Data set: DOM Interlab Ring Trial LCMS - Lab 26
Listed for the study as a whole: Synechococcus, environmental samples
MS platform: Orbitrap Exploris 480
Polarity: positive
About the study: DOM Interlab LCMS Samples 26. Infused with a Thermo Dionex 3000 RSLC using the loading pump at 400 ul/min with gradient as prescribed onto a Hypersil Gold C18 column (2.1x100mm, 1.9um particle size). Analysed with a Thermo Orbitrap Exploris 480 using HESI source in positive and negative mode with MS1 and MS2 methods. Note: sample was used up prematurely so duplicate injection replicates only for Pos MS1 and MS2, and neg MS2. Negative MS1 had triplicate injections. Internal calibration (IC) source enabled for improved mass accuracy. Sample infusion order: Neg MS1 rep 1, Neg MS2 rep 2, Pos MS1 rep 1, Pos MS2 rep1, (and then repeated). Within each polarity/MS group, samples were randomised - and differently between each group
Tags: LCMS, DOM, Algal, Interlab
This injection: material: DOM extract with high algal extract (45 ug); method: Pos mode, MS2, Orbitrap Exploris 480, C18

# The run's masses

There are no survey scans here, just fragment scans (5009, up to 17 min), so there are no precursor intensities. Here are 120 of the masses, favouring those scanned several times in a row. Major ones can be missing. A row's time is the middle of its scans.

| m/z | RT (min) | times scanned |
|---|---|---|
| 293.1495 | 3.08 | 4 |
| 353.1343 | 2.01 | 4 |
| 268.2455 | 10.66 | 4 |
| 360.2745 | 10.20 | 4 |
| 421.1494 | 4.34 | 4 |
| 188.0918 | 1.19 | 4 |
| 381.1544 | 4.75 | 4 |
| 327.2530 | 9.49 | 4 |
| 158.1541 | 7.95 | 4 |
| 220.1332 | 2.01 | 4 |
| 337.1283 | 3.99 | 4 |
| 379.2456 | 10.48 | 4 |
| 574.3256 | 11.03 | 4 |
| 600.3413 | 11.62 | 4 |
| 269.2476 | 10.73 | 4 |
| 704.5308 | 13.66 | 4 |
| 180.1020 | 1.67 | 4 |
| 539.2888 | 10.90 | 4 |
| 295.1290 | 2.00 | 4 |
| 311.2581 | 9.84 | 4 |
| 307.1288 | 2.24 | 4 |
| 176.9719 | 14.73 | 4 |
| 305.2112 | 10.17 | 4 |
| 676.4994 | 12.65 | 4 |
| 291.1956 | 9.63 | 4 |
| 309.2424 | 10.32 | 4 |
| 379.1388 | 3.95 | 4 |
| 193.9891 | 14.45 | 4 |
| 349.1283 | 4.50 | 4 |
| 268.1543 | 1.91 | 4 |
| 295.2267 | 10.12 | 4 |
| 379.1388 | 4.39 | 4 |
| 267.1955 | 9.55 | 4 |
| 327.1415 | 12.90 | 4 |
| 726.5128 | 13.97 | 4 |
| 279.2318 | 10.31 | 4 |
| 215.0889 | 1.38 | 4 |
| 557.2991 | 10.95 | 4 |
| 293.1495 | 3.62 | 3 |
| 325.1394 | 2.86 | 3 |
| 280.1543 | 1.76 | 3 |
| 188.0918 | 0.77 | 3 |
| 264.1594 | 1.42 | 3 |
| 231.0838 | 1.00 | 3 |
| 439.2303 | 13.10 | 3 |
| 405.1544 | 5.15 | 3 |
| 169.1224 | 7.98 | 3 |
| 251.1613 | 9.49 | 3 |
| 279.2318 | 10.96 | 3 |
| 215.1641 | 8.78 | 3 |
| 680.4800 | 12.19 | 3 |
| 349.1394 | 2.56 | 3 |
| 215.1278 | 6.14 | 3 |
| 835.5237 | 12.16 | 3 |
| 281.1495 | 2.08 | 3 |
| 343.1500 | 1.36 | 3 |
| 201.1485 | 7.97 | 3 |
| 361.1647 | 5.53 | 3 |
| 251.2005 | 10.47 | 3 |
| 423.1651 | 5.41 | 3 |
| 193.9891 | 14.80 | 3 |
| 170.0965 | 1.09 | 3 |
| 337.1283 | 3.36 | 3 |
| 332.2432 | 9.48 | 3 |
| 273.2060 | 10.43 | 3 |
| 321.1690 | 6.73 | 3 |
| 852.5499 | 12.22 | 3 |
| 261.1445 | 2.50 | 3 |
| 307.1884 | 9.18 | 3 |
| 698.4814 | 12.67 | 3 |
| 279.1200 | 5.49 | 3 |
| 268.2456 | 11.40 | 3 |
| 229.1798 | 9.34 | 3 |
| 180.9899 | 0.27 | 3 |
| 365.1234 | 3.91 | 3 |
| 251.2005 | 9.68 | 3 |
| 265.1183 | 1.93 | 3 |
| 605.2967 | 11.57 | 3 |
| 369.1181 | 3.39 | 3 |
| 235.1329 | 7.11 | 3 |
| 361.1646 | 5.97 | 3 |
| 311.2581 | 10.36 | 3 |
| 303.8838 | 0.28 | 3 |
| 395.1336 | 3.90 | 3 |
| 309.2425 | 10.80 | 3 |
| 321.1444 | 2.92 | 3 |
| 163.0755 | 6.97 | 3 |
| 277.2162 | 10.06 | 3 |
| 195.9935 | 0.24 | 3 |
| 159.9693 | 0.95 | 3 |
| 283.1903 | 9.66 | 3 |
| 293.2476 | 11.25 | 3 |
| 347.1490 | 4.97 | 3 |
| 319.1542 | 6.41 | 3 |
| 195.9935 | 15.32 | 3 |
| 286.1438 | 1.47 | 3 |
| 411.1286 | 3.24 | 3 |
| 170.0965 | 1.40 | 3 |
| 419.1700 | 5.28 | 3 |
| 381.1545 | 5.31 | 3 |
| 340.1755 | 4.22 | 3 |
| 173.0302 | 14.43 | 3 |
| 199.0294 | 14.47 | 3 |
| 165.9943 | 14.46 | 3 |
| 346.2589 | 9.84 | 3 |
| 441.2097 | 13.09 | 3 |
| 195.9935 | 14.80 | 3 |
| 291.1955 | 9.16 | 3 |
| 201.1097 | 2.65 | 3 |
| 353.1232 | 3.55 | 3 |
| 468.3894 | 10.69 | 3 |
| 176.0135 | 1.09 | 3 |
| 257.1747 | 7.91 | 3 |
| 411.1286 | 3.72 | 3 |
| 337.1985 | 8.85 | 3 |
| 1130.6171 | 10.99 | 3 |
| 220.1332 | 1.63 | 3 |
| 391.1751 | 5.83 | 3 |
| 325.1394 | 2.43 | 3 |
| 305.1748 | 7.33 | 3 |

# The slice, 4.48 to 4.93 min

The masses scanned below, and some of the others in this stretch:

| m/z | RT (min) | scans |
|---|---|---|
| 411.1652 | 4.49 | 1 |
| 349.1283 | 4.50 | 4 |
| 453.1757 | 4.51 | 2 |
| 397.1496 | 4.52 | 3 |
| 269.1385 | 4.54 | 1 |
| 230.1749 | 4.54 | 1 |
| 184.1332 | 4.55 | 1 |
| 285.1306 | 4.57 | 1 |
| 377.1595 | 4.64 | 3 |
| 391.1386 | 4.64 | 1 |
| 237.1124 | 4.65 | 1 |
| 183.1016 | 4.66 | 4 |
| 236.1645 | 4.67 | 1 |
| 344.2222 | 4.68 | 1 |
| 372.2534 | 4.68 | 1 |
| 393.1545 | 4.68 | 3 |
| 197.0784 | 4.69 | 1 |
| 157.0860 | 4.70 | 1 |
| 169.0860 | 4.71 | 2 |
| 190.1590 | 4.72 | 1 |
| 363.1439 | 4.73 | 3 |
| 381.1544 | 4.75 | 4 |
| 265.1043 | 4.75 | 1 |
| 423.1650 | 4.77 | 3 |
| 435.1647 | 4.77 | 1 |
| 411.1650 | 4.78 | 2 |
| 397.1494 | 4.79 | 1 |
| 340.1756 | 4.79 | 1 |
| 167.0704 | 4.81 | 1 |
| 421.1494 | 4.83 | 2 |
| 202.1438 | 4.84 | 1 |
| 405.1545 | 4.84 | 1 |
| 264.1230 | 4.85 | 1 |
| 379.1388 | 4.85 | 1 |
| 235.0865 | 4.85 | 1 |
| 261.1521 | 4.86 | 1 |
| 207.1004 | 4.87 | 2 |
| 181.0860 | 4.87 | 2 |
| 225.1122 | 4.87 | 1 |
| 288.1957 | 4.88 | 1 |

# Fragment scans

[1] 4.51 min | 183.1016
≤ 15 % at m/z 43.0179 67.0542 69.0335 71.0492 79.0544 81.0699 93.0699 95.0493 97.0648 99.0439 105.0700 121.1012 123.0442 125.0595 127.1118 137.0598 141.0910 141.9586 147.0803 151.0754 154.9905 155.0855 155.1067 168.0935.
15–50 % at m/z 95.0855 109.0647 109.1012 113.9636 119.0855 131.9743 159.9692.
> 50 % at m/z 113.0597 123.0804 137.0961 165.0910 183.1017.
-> The ion is C10H15O3+.
Peak assignments:
  183.1017 = C10H15O3+ precursor
  165.0910 = C10H13O2+ (loss of H2O)
  155.1067 = C9H15O2+ (loss of CO)
  151.0754 = C9H11O2+ (loss of CH4O)
  147.0803 = C10H11O+ (loss of 2 H2O)
  141.0910 = C8H13O2+ (loss of C2H2O)
  137.0961 = C9H13O+ (loss of CH2O2)
  137.0598 = C8H9O2+ (loss of C2H6O)
  125.0595 = C7H9O2+ (loss of C3H6O)
  123.0442 = C7H7O2+ (loss of C3H8O)
  119.0855 = C9H11+ (loss of CH2O2 + H2O)
  113.0597 = C6H9O2+ (loss of C4H6O)
  109.1012 = C8H13+ (loss of C2H2O3)
  109.0647 = C7H9O+ (loss of C3H6O2)
  99.0439 = C5H7O2+ (loss of C5H8O)
  95.0855 = C7H11+ (loss of C3H4O3)
  95.0493 = C6H7O+ (loss of C4H8O2)
  93.0699 = C7H9+ (loss of C3H6O3)
  81.0699 = C6H9+
  69.0335 = C4H5O+
  43.0179 = C2H3O+

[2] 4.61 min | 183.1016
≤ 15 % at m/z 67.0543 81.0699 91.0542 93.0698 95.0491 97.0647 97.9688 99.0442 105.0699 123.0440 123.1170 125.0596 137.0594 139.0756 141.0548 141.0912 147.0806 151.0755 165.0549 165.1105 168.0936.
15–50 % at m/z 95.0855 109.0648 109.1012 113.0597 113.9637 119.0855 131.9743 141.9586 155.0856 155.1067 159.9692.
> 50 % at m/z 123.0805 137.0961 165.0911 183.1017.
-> The ion is C10H15O3+.
Peak assignments:
  183.1017 = C10H15O3+ precursor
  165.0911 = C10H13O2+ (loss of H2O)
  155.1067 = C9H15O2+ (loss of CO)
  151.0755 = C9H11O2+ (loss of CH4O)
  147.0806 = C10H11O+ (loss of 2 H2O)
  141.0912 = C8H13O2+ (loss of C2H2O)
  141.0548 = C7H9O3+ (loss of C3H6)
  139.0756 = C8H11O2+ (loss of C2H4O)
  137.0961 = C9H13O+ (loss of CH2O2)
  137.0594 = C8H9O2+ (loss of C2H6O)
  125.0596 = C7H9O2+ (loss of C3H6O)
  123.0440 = C7H7O2+ (loss of C3H8O)
  119.0855 = C9H11+ (loss of CH2O2 + H2O)
  113.0597 = C6H9O2+ (loss of C4H6O)
  109.1012 = C8H13+ (loss of C2H2O3)
  109.0648 = C7H9O+ (loss of C3H6O2)
  105.0699 = C8H9+ (loss of C2H6O3)
  99.0442 = C5H7O2+ (loss of C5H8O)
  97.0647 = C6H9O+ (loss of C4H6O2)
  95.0855 = C7H11+ (loss of C3H4O3)
  95.0491 = C6H7O+ (loss of C4H8O2)
  93.0698 = C7H9+ (loss of C3H6O3)
  91.0542 = C7H7+ (loss of C3H8O3)
  81.0699 = C6H9+
  67.0543 = C5H7+

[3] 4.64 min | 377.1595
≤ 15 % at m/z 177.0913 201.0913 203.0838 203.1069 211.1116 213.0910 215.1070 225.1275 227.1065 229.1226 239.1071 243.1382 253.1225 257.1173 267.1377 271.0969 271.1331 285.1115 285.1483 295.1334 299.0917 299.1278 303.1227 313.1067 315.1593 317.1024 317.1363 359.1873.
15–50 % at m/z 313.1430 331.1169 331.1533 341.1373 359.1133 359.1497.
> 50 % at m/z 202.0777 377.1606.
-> The ion is C20H25O7+.
Peak assignments:
  377.1606 = C20H25O7+ precursor
  359.1497 = C20H23O6+ (loss of H2O)
  331.1533 = C19H23O5+ (loss of CH2O2)
  331.1169 = C18H19O6+ (loss of C2H6O)
  317.1024 = C17H17O6+ (loss of C3H8O)
  315.1593 = C19H23O4+ (loss of CH2O3)
  313.1430 = C19H21O4+ (loss of CH2O2 + H2O)
  313.1067 = C18H17O5+
  303.1227 = C17H19O5+ (loss of C3H6O2)
  299.1278 = C18H19O4+ (loss of C2H6O3)
  299.0917 = C17H15O5+
  295.1334 = C19H19O3+
  285.1483 = C18H21O3+ (loss of C2H4O4)
  285.1115 = C17H17O4+ (loss of C3H8O3)
  271.1331 = C17H19O3+
  271.0969 = C16H15O4+
  267.1377 = C18H19O2+
  257.1173 = C16H17O3+
  253.1225 = C17H17O2+
  243.1382 = C16H19O2+
  239.1071 = C16H15O2+
  229.1226 = C15H17O2+
  227.1065 = C15H15O2+
  225.1275 = C16H17O+
  215.1070 = C14H15O2+
  213.0910 = C14H13O2+
  211.1116 = C15H15O+
  203.1069 = C13H15O2+
  201.0913 = C13H13O2+
  177.0913 = C11H13O2+

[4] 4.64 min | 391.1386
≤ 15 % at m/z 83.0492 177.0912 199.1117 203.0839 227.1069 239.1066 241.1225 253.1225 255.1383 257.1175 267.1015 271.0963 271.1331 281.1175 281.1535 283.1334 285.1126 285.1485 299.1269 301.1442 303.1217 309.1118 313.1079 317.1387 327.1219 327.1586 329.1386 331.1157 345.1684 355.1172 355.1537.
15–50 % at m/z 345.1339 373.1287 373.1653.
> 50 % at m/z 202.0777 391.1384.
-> The ion is C20H23O8+.
Peak assignments:
  391.1384 = C20H23O8+ precursor
  373.1287 = C20H21O7+ (loss of H2O)
  355.1172 = C20H19O6+ (loss of 2 H2O)
  345.1339 = C19H21O6+ (loss of CH2O2)
  329.1386 = C19H21O5+ (loss of CH2O3)
  327.1219 = C19H19O5+ (loss of CH2O2 + H2O)
  317.1387 = C18H21O5+ (loss of C2H2O3)
  313.1079 = C18H17O5+ (loss of C2H6O3)
  309.1118 = C19H17O4+
  303.1217 = C17H19O5+ (loss of C3H4O3)
  301.1442 = C18H21O4+ (loss of C2H2O4)
  299.1269 = C18H19O4+ (loss of C2H4O4)
  285.1485 = C18H21O3+
  285.1126 = C17H17O4+
  283.1334 = C18H19O3+
  281.1175 = C18H17O3+
  271.1331 = C17H19O3+
  271.0963 = C16H15O4+
  267.1015 = C17H15O3+
  257.1175 = C16H17O3+
  255.1383 = C17H19O2+
  253.1225 = C17H17O2+
  241.1225 = C16H17O2+
  239.1066 = C16H15O2+
  227.1069 = C15H15O2+
  199.1117 = C14H15O+
  177.0912 = C11H13O2+
  83.0492 = C5H7O+

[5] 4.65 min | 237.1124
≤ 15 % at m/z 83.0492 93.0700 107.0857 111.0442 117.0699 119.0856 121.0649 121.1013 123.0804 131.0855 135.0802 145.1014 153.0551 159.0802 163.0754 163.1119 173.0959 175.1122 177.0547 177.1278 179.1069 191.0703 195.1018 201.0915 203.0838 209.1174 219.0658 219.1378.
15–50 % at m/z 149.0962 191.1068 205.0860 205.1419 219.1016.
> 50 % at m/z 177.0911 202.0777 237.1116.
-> The ion is C13H17O4+.
Peak assignments:
  237.1116 = C13H17O4+ precursor
  219.1016 = C13H15O3+ (loss of H2O)
  209.1174 = C12H17O3+ (loss of CO)
  205.0860 = C12H13O3+ (loss of CH4O)
  201.0915 = C13H13O2+ (loss of 2 H2O)
  195.1018 = C11H15O3+ (loss of C2H2O)
  191.1068 = C12H15O2+ (loss of CH2O2)
  191.0703 = C11H11O3+ (loss of C2H6O)
  179.1069 = C11H15O2+ (loss of C2H2O2)
  177.0911 = C11H13O2+ (loss of C2H4O2)
  177.0547 = C10H9O3+ (loss of C3H8O)
  175.1122 = C12H15O+ (loss of CH2O3)
  173.0959 = C12H13O+ (loss of CH2O2 + H2O)
  163.1119 = C11H15O+ (loss of C2H2O3)
  163.0754 = C10H11O2+ (loss of C3H6O2)
  159.0802 = C11H11O+ (loss of C2H6O3)
  153.0551 = C8H9O3+ (loss of C5H8O)
  149.0962 = C10H13O+ (loss of C3H4O3)
  145.1014 = C11H13+ (loss of C2H4O4)
  135.0802 = C9H11O+
  131.0855 = C10H11+
  121.0649 = C8H9O+
  119.0856 = C9H11+
  117.0699 = C9H9+
  111.0442 = C6H7O2+
  107.0857 = C8H11+
  93.0700 = C7H9+
  83.0492 = C5H7O+

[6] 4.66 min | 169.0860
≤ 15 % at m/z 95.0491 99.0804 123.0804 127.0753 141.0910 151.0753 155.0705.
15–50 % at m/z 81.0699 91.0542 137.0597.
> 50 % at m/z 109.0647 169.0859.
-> The ion is C9H13O3+.
Peak assignments:
  169.0859 = C9H13O3+ precursor
  151.0753 = C9H11O2+ (loss of H2O)
  141.0910 = C8H13O2+ (loss of CO)
  137.0597 = C8H9O2+ (loss of CH4O)
  127.0753 = C7H11O2+ (loss of C2H2O)
  109.0647 = C7H9O+ (loss of C2H4O2)
  99.0804 = C6H11O+ (loss of C3H2O2)
  95.0491 = C6H7O+ (loss of C3H6O2)
  91.0542 = C7H7+ (loss of C2H6O3)
  81.0699 = C6H9+ (loss of C3H4O3)

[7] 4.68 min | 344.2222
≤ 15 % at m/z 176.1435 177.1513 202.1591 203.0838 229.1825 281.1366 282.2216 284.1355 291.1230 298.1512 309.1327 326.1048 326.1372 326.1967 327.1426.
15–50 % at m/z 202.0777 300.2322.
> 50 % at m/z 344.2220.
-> Ion formula probably C21H30NO3+. This spectrum alone may not be enough to confirm it.
Peak assignments:
  344.2220 = C21H30NO3+ precursor
  300.2322 = C20H30NO+ (loss of CO2)
  282.2216 = C20H28N+ (loss of CH2O3)
  202.1591 = C14H20N+
  177.1513 = C12H19N+•
  176.1435 = C12H18N+

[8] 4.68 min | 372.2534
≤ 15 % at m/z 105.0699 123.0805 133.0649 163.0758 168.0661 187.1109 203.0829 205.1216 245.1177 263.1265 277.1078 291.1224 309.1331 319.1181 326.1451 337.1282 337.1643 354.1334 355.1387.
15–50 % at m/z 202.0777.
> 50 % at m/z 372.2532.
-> Formula candidates: C23H34NO3+ 0.38. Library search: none.

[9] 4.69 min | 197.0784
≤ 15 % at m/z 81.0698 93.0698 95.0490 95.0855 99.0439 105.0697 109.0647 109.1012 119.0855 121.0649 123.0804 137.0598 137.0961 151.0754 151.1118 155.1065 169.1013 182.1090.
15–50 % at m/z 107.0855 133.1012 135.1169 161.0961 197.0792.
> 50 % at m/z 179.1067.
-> Ion formula probably C8H14NaO4+.

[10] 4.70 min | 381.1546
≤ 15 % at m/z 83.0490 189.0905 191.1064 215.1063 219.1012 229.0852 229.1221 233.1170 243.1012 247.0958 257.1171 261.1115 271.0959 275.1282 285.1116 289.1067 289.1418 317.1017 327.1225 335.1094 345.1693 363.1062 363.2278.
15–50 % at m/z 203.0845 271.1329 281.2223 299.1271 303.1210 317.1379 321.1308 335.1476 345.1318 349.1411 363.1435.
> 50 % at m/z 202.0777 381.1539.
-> C19H25O8+; most likely C19H24O8 as [M+H]+. No structure assigned.
Peak assignments:
  381.1539 = C19H25O8+ precursor
  363.1435 = C19H23O7+ (loss of H2O)
  327.1225 = C19H19O5+ (loss of 3 H2O)
  317.1379 = C18H21O5+ (loss of CH2O2 + H2O)
  317.1017 = C17H17O6+
  299.1271 = C18H19O4+
  289.1067 = C16H17O5+ (loss of C3H8O3)
  285.1116 = C17H17O4+
  275.1282 = C16H19O4+
  271.1329 = C17H19O3+
  271.0959 = C16H15O4+
  261.1115 = C15H17O4+
  257.1171 = C16H17O3+
  247.0958 = C14H15O4+
  243.1012 = C15H15O3+
  233.1170 = C14H17O3+
  229.1221 = C15H17O2+
  229.0852 = C14H13O3+
  219.1012 = C13H15O3+
  215.1063 = C14H15O2+
  191.1064 = C12H15O2+
  189.0905 = C12H13O2+
  83.0490 = C5H7O+

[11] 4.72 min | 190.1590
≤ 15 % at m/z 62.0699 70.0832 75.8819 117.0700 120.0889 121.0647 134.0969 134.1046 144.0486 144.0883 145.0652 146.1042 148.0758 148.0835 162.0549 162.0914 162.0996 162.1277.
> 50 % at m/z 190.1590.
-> Losses from the precursor: C2H4 to 162.1277, C4H8 to 134.0969. Small ions: 162.1277 C11H16N+, 134.0969 C9H12N+, 117.0700 C9H9+. No confident formula. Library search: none.

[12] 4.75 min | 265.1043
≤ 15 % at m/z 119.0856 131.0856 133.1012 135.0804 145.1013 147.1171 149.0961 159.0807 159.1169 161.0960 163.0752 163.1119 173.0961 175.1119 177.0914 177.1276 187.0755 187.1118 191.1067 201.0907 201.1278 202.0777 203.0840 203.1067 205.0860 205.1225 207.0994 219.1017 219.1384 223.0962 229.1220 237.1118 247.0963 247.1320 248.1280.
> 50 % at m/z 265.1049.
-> The ion is C12H18NaO5+. This ion alone may not settle the call.

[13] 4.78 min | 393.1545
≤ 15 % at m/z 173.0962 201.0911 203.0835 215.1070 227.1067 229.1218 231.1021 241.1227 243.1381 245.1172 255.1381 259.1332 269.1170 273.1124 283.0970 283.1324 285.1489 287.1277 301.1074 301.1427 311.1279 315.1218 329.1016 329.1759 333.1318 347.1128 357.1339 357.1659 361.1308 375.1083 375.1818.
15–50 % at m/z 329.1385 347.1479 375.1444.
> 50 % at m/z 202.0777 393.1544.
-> C20H25O8+; most likely C20H24O8 as [M+H]+. No structure assigned.
Peak assignments:
  393.1544 = C20H25O8+ precursor
  375.1444 = C20H23O7+ (loss of H2O)
  357.1339 = C20H21O6+ (loss of 2 H2O)
  347.1479 = C19H23O6+ (loss of CH2O2)
  347.1128 = C18H19O7+ (loss of C2H6O)
  329.1385 = C19H21O5+ (loss of CH2O2 + H2O)
  329.1016 = C18H17O6+
  315.1218 = C18H19O5+ (loss of C2H6O3)
  311.1279 = C19H19O4+
  301.1427 = C18H21O4+ (loss of C2H4O4)
  301.1074 = C17H17O5+ (loss of C3H8O3)
  287.1277 = C17H19O4+
  285.1489 = C18H21O3+
  283.1324 = C18H19O3+
  283.0970 = C17H15O4+
  273.1124 = C16H17O4+
  269.1170 = C17H17O3+
  259.1332 = C16H19O3+
  255.1381 = C17H19O2+
  245.1172 = C15H17O3+
  243.1381 = C16H19O2+
  241.1227 = C16H17O2+
  231.1021 = C14H15O3+
  229.1218 = C15H17O2+
  227.1067 = C15H15O2+
  215.1070 = C14H15O2+
  201.0911 = C13H13O2+
  173.0962 = C12H13O+

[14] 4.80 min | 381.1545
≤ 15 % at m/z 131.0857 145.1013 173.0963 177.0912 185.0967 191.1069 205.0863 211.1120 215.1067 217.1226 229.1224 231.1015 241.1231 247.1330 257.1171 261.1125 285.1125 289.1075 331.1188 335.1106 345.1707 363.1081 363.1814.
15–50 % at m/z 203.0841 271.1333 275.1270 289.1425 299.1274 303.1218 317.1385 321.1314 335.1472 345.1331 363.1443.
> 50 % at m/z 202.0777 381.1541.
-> C19H25O8+; most likely C19H24O8 as [M+H]+. No structure assigned.
Peak assignments:
  381.1541 = C19H25O8+ precursor
  363.1443 = C19H23O7+ (loss of H2O)
  345.1331 = C19H21O6+ (loss of 2 H2O)
  317.1385 = C18H21O5+ (loss of CH2O2 + H2O)
  303.1218 = C17H19O5+ (loss of C2H6O3)
  299.1274 = C18H19O4+
  289.1425 = C17H21O4+ (loss of C2H4O4)
  289.1075 = C16H17O5+ (loss of C3H8O3)
  285.1125 = C17H17O4+
  275.1270 = C16H19O4+
  271.1333 = C17H19O3+
  261.1125 = C15H17O4+
  257.1171 = C16H17O3+
  247.1330 = C15H19O3+
  241.1231 = C16H17O2+
  231.1015 = C14H15O3+
  229.1224 = C15H17O2+
  217.1226 = C14H17O2+
  215.1067 = C14H15O2+
  211.1120 = C15H15O+
  205.0863 = C12H13O3+
  191.1069 = C12H15O2+
  185.0967 = C13H13O+
  177.0912 = C11H13O2+
  173.0963 = C12H13O+
  145.1013 = C11H13+
  131.0857 = C10H11+

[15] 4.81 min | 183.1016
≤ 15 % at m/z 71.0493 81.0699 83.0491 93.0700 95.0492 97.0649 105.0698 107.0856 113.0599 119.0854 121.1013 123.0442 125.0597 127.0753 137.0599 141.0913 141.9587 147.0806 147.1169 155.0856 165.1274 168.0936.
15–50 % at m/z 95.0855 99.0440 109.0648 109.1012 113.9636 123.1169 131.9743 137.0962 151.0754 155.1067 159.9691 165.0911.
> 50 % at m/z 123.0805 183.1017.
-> The ion is C10H15O3+.
Peak assignments:
  183.1017 = C10H15O3+ precursor
  165.0911 = C10H13O2+ (loss of H2O)
  155.1067 = C9H15O2+ (loss of CO)
  151.0754 = C9H11O2+ (loss of CH4O)
  147.0806 = C10H11O+ (loss of 2 H2O)
  141.0913 = C8H13O2+ (loss of C2H2O)
  137.0962 = C9H13O+ (loss of CH2O2)
  137.0599 = C8H9O2+ (loss of C2H6O)
  127.0753 = C7H11O2+ (loss of C3H4O)
  125.0597 = C7H9O2+ (loss of C3H6O)
  123.0442 = C7H7O2+ (loss of C3H8O)
  119.0854 = C9H11+ (loss of CH2O2 + H2O)
  113.0599 = C6H9O2+ (loss of C4H6O)
  109.1012 = C8H13+ (loss of C2H2O3)
  109.0648 = C7H9O+ (loss of C3H6O2)
  107.0856 = C8H11+ (loss of C2H4O3)
  105.0698 = C8H9+ (loss of C2H6O3)
  99.0440 = C5H7O2+ (loss of C5H8O)
  97.0649 = C6H9O+ (loss of C4H6O2)
  95.0855 = C7H11+ (loss of C3H4O3)
  95.0492 = C6H7O+ (loss of C4H8O2)
  93.0700 = C7H9+ (loss of C3H6O3)
  83.0491 = C5H7O+
  81.0699 = C6H9+
  71.0493 = C4H7O+

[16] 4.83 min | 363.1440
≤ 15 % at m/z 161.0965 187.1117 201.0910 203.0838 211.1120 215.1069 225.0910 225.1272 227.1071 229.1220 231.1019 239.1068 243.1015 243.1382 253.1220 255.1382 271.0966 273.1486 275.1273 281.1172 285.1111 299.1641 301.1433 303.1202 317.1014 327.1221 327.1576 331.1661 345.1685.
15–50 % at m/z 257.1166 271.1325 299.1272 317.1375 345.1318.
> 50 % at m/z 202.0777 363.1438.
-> C19H23O7+; most likely C19H22O7 as [M+H]+. No structure assigned.
Peak assignments:
  363.1438 = C19H23O7+ precursor
  327.1221 = C19H19O5+ (loss of 2 H2O)
  317.1375 = C18H21O5+ (loss of CH2O2)
  317.1014 = C17H17O6+ (loss of C2H6O)
  301.1433 = C18H21O4+ (loss of CH2O3)
  299.1272 = C18H19O4+ (loss of CH2O2 + H2O)
  281.1172 = C18H17O3+
  275.1273 = C16H19O4+ (loss of C3H4O3)
  273.1486 = C17H21O3+ (loss of C2H2O4)
  271.1325 = C17H19O3+ (loss of C2H4O4)
  271.0966 = C16H15O4+ (loss of C3H8O3)
  257.1166 = C16H17O3+
  255.1382 = C17H19O2+
  253.1220 = C17H17O2+
  243.1382 = C16H19O2+
  243.1015 = C15H15O3+
  239.1068 = C16H15O2+
  231.1019 = C14H15O3+
  229.1220 = C15H17O2+
  227.1071 = C15H15O2+
  225.1272 = C16H17O+
  225.0910 = C15H13O2+
  215.1069 = C14H15O2+
  211.1120 = C15H15O+
  201.0910 = C13H13O2+
  187.1117 = C13H15O+
  161.0965 = C11H13O+

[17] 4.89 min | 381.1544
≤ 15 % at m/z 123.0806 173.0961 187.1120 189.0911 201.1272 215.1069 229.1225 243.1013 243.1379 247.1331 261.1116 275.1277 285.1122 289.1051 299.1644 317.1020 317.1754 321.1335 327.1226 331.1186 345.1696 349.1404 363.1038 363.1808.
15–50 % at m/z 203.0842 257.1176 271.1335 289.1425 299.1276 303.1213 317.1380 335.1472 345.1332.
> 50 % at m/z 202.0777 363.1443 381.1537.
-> C19H25O8+; most likely C19H24O8 as [M+H]+. No structure assigned.
Peak assignments:
  381.1537 = C19H25O8+ precursor
  363.1443 = C19H23O7+ (loss of H2O)
  345.1332 = C19H21O6+ (loss of 2 H2O)
  331.1186 = C18H19O6+
  327.1226 = C19H19O5+ (loss of 3 H2O)
  321.1335 = C17H21O6+ (loss of C2H4O2)
  317.1380 = C18H21O5+ (loss of CH2O2 + H2O)
  317.1020 = C17H17O6+
  299.1276 = C18H19O4+
  289.1425 = C17H21O4+ (loss of C2H4O4)
  285.1122 = C17H17O4+
  275.1277 = C16H19O4+
  271.1335 = C17H19O3+
  261.1116 = C15H17O4+
  257.1176 = C16H17O3+
  247.1331 = C15H19O3+
  243.1379 = C16H19O2+
  243.1013 = C15H15O3+
  229.1225 = C15H17O2+
  215.1069 = C14H15O2+
  201.1272 = C14H17O+
  189.0911 = C12H13O2+
  187.1120 = C13H15O+
  173.0961 = C12H13O+

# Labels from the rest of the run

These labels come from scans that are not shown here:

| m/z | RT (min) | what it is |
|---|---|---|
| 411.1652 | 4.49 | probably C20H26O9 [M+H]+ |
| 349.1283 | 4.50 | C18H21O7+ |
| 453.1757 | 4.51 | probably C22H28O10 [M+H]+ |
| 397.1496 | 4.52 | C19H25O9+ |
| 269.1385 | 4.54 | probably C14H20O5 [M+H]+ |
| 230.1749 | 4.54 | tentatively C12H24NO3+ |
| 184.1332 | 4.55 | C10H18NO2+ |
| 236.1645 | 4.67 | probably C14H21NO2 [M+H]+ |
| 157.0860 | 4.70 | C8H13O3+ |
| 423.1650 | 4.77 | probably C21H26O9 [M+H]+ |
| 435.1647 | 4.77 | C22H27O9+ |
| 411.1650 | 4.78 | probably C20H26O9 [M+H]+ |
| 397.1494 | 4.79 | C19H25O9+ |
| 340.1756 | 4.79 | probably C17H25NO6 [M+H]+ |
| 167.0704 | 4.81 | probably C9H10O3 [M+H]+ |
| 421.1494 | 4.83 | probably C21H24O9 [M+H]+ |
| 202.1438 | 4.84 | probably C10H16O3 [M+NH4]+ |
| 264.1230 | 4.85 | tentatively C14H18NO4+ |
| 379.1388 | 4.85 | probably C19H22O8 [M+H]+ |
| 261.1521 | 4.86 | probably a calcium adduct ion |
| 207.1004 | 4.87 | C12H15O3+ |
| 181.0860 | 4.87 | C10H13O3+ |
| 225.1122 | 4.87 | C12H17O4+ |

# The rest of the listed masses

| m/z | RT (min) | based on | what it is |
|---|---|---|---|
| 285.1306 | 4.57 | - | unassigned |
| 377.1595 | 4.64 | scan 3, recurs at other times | C20H25O7+ (perhaps background, or a peak's tail) |
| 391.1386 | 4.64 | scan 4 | C20H23O8+ |
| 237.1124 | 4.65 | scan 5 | C13H17O4+ |
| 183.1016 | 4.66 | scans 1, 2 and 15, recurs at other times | C10H15O3+ (perhaps background, or a peak's tail) |
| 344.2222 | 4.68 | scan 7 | tentatively C21H30NO3+ |
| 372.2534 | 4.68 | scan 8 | unassigned |
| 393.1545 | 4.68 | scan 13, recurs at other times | probably C20H24O8 [M+H]+ (perhaps background, or a peak's tail) |
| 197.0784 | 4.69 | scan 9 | tentatively C8H14NaO4+ |
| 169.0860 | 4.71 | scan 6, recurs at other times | C9H13O3+ (perhaps background, or a peak's tail) |
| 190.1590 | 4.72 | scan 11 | unassigned |
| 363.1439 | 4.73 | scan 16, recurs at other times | probably C19H22O7 [M+H]+ (perhaps background, or a peak's tail) |
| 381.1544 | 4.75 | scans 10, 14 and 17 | probably C19H24O8 [M+H]+ |
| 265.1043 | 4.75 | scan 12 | probably C12H18NaO5+ |
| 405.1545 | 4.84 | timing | probably [M+H-H2O]+ of the molecule that gives 423.1650 (C21H26O9) |
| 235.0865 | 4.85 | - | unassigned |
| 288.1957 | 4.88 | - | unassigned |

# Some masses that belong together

- At 4.77 min, 2 masses probably come from one molecule, C21H26O9: 423.1650 [M+H]+ and 405.1545 [M+H-H2O]+.